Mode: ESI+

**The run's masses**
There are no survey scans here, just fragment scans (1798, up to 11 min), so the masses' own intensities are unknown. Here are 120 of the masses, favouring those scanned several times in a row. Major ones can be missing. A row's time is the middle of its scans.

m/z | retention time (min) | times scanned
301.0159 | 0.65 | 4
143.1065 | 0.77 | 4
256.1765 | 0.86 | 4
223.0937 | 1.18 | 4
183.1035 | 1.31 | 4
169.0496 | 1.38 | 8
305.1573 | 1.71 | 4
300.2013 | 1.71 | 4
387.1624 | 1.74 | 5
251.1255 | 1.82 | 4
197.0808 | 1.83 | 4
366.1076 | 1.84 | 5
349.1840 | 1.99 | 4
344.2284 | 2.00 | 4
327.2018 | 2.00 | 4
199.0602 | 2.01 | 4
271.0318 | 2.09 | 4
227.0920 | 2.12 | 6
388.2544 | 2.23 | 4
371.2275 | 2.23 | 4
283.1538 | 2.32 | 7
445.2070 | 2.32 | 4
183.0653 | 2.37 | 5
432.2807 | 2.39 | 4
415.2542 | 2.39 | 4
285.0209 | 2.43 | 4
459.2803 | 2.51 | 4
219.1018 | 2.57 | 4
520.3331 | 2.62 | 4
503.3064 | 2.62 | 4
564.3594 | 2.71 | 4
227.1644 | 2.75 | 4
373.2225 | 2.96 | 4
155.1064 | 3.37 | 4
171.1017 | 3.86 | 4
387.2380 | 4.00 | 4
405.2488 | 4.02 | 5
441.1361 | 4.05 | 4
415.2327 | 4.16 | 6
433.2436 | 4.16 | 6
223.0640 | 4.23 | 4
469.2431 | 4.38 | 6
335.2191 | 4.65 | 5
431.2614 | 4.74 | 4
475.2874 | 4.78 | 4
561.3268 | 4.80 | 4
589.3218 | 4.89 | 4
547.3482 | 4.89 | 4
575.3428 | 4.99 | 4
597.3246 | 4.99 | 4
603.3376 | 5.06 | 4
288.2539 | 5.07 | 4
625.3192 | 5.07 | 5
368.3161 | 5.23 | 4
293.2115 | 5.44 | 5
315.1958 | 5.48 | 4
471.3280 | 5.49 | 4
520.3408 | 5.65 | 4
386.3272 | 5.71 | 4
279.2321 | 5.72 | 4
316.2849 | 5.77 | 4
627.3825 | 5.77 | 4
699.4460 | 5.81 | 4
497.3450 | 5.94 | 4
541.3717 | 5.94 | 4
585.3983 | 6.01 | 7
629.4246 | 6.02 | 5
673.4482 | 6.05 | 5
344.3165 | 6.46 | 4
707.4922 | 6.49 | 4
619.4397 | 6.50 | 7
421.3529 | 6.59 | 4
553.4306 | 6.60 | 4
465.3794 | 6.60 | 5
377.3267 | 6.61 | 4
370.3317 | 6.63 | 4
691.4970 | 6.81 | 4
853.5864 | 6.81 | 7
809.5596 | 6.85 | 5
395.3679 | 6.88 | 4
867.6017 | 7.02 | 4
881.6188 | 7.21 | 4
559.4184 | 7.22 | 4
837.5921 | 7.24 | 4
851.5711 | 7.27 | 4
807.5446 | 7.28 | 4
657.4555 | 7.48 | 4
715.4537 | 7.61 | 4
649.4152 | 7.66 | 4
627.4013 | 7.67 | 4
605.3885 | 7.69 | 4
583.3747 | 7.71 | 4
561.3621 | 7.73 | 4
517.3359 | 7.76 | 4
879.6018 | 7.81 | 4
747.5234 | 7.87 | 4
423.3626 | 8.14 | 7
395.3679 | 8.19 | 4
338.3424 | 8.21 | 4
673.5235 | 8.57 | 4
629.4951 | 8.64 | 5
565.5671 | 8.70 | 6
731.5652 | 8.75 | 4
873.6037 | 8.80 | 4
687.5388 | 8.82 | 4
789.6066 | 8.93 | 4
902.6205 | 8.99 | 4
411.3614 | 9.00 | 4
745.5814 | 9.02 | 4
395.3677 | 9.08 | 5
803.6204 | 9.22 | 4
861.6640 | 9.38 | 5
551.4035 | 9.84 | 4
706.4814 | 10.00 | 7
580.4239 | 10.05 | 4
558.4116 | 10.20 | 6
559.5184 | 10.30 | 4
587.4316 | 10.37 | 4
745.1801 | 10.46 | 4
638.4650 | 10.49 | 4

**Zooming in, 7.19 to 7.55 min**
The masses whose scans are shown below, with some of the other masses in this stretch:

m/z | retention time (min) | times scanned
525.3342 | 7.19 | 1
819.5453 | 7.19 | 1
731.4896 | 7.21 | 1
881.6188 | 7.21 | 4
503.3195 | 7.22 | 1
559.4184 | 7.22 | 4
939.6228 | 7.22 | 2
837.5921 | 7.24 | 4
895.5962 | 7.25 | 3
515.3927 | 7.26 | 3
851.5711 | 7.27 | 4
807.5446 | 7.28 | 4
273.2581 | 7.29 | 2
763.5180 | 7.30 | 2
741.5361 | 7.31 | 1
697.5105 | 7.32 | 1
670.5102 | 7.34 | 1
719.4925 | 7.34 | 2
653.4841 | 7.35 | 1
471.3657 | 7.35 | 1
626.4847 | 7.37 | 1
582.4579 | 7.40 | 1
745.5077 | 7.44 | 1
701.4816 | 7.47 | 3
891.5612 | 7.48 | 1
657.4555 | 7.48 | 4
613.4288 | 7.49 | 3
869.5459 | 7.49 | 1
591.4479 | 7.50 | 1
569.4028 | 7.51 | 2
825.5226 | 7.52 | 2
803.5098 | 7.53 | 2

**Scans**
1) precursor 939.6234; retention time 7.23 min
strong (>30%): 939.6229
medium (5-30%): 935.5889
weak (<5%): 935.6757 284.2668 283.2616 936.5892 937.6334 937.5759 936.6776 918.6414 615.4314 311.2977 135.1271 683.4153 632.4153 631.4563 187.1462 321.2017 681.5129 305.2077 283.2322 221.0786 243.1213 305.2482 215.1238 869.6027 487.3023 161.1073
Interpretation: Tentative composition C46H92NaO17+. This scan alone may not settle the call.

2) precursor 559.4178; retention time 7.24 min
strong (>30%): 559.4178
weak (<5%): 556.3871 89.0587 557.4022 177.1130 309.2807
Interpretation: Tentative composition C29H60NaO8+. This scan alone may not settle the call.

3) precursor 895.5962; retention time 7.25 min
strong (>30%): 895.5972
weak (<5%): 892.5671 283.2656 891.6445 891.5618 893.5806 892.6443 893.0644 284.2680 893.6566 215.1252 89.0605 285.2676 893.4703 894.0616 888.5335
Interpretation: Tentative composition C44H88NaO16+. Another ion of the same compound would help confirm this.

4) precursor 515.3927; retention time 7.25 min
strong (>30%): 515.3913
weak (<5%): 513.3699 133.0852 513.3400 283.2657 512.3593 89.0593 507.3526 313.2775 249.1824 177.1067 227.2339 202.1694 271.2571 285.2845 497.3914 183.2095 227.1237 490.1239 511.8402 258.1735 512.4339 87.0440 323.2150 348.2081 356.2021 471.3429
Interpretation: Tentative composition C27H56NaO7+. This scan alone may not settle the call.

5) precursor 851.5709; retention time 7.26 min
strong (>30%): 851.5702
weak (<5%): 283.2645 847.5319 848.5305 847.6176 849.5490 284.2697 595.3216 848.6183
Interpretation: Tentative composition C42H84NaO15+. Another ion of the same compound would help confirm this.

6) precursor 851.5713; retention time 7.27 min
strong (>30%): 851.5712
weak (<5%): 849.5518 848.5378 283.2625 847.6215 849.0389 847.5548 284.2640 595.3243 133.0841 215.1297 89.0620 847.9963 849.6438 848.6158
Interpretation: Tentative composition C42H84NaO15+. Another ion of the same compound would help confirm this.

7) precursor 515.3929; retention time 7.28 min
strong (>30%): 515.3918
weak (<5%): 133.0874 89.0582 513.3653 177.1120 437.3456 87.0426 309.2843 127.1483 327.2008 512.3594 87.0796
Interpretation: Tentative composition C27H56NaO7+. This scan alone may not settle the call.

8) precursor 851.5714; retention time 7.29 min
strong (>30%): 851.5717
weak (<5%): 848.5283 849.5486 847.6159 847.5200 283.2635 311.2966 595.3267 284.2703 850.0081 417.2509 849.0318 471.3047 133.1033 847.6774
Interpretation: Tentative composition C42H84NaO15+. Another ion of the same compound would help confirm this.

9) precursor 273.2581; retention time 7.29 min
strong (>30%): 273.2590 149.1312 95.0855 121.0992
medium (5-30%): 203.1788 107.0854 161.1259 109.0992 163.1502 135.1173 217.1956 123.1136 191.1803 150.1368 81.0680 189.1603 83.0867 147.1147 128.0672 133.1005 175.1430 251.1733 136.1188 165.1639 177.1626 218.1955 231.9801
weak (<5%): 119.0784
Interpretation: Precursor loses C4H8 to 217.1956. Low-mass fragments fit 165.1639 C12H21+, 135.1173 C10H15+, 133.1005 C10H13+, 107.0854 C8H11+, 95.0855 C7H11+. Formula: undetermined. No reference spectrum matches.

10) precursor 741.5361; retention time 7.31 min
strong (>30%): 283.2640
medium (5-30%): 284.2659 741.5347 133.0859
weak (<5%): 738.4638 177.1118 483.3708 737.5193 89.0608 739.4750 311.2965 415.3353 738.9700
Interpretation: [M+H]+ of C38H76O13; a weak lead is CCCCCCCCCCCCCCCC(=O)OCCOCCOCCOCCOCCOCCOCCOCCOCCOCCOCCO or something close to it.
Peaks: m/z 133.0859 C6H13O3+; m/z 177.1118 C8H17O4+; m/z 283.2640 C18H35O2+; m/z 741.5347 C38H77O13+ (precursor)

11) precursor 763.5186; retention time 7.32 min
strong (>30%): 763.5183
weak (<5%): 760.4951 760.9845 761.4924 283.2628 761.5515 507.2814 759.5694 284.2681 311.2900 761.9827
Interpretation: Appears at about the same time as scan 10, and the two masses fit one molecule, C38H76O13, as [M+H]+ there and [M+Na]+ here. So this ion is probably C38H76NaO13+.

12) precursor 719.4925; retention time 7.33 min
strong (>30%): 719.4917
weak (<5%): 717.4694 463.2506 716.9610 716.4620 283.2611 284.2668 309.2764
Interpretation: Tentative composition C36H72NaO12+. This scan alone may not settle the call.

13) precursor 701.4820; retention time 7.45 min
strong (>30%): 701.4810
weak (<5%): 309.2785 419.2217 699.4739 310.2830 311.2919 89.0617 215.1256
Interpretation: Tentative composition C36H70NaO11+. This scan alone may not settle the call.

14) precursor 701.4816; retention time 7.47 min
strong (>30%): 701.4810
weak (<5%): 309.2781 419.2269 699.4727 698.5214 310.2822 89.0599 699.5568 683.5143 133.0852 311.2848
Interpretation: Tentative composition C36H70NaO11+.

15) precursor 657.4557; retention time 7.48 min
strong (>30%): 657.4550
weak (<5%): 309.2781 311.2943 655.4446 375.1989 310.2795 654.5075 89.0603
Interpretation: [M+Na]+ of C34H66O10; a weak lead is CCCCCCCCC=CCCCCCCCC(=O)OCCOCCOCCOCCOCCOCCOCCOCCO or something close to it.
Peaks: m/z 309.2781 C20H37O2+; m/z 311.2943 C20H39O2+; m/z 375.1989 C16H32NaO8+; m/z 657.4550 C34H66NaO10+ (precursor)

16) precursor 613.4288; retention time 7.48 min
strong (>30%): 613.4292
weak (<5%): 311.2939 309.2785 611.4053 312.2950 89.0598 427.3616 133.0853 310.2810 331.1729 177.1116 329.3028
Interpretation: C32H62NaO9+; most likely C32H62O9 as [M+Na]+. No structure assigned.
Chance of each structure for C32H62O9 [M+Na]+: 0.15 CCCCCCCCC=CCCCCCCCC(=O)OCCOCCOCCOCCOCCOCCOCCO (in silico); 0.12 CCCCCCCCC=CCCCCCCCCOCCOCC(OCCO)C1OCC(OCCO)C1OCCO; 0.73 something else
Peaks: m/z 309.2785 C20H37O2+; m/z 311.2939 C20H39O2+; m/z 331.1729 C14H28NaO7+; m/z 613.4292 C32H62NaO9+ (precursor)

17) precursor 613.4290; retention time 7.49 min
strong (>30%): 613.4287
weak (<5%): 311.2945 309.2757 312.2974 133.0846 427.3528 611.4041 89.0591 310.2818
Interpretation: C32H62NaO9+; most likely C32H62O9 as [M+Na]+. No structure assigned. This scan alone may not settle the call.
Chance of each structure for C32H62O9 [M+Na]+: 0.13 CCCCCCCCC=CCCCCCCCC(=O)OCCOCCOCCOCCOCCOCCOCCO (in silico); 0.87 something else
Peaks: m/z 309.2757 C18H38NaO2+; m/z 311.2945 C20H39O2+; m/z 613.4287 C32H62NaO9+ (precursor)

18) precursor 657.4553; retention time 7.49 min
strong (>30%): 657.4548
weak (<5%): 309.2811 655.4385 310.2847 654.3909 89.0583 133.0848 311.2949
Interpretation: Tentative composition C34H66NaO10+. This scan alone may not settle the call.

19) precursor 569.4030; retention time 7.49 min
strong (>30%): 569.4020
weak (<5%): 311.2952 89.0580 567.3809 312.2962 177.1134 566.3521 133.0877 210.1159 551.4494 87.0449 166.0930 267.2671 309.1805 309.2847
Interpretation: Tentative composition C30H58NaO8+. This scan alone may not settle the call.

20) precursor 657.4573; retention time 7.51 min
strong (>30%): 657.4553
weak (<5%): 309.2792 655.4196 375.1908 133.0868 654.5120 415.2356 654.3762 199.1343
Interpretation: Tentative composition C34H66NaO10+. This scan alone may not settle the call.

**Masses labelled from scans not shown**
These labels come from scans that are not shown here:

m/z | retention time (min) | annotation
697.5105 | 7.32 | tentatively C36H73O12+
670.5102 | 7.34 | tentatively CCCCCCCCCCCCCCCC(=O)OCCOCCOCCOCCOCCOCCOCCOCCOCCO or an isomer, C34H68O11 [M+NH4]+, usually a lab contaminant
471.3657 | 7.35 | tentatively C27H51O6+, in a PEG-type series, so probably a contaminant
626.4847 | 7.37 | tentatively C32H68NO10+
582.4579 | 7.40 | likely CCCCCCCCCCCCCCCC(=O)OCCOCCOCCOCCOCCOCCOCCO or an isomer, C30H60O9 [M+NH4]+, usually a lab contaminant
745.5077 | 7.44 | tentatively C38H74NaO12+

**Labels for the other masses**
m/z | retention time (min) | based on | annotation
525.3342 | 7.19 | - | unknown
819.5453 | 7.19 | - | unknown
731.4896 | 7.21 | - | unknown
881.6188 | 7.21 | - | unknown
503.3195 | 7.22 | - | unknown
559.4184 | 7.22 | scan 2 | tentatively C29H60NaO8+, in a PEG-type series, so probably a contaminant
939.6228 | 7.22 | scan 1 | tentatively C46H92NaO17+, in a PEG-type series, so probably a contaminant
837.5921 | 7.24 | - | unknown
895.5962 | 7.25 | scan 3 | tentatively C44H88NaO16+, in a PEG-type series, so probably a contaminant
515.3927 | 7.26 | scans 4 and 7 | tentatively C27H56NaO7+, in a PEG-type series, so probably a contaminant
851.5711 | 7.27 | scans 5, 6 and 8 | tentatively C42H84NaO15+, in a PEG-type series, so probably a contaminant
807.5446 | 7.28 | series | probably a PEG-type polymer or detergent, in a series 44.026 Da apart in neutral mass
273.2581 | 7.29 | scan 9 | unknown
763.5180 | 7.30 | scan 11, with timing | probably [M+Na]+ of the molecule that gives 741.5361 (C38H76O13), usually a lab contaminant
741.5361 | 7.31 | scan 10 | tentatively CCCCCCCCCCCCCCCC(=O)OCCOCCOCCOCCOCCOCCOCCOCCOCCOCCOCCO or an isomer, C38H76O13 [M+H]+, usually a lab contaminant
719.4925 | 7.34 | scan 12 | tentatively C36H72NaO12+, in a PEG-type series, so probably a contaminant
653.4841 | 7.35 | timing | probably [M+H]+ of the molecule that gives 670.5102 (C34H68O11), usually a lab contaminant
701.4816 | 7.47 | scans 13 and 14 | tentatively C36H70NaO11+
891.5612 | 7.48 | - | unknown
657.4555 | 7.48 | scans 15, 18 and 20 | tentatively CCCCCCCCC=CCCCCCCCC(=O)OCCOCCOCCOCCOCCOCCOCCOCCO or an isomer, C34H66O10 [M+Na]+, usually a lab contaminant
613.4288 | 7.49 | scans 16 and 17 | probably C32H62O9 [M+Na]+
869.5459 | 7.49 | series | probably a PEG-type polymer or detergent, in a series 44.026 Da apart in neutral mass
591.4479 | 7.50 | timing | probably [M+H]+ of the molecule that gives 613.4288 (C32H62O9)
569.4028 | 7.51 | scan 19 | tentatively C30H58NaO8+
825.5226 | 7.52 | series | probably a PEG-type polymer or detergent, in a series 44.026 Da apart in neutral mass
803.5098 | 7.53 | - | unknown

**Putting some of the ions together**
- At 7.31 min, 2 masses probably come from one molecule, tentatively CCCCCCCCCCCCCCCC(=O)OCCOCCOCCOCCOCCOCCOCCOCCOCCOCCOCCO or an isomer (C38H76O13), usually a lab contaminant: 741.5361 [M+H]+ and 763.5180 [M+Na]+.
- At 7.34 min, 2 masses probably come from one molecule, tentatively CCCCCCCCCCCCCCCC(=O)OCCOCCOCCOCCOCCOCCOCCOCCOCCO or an isomer (C34H68O11), usually a lab contaminant: 670.5102 [M+NH4]+ and 653.4841 [M+H]+.
- At 7.49 min, 2 masses probably come from one molecule, C32H62O9: 613.4288 [M+Na]+ and 591.4479 [M+H]+.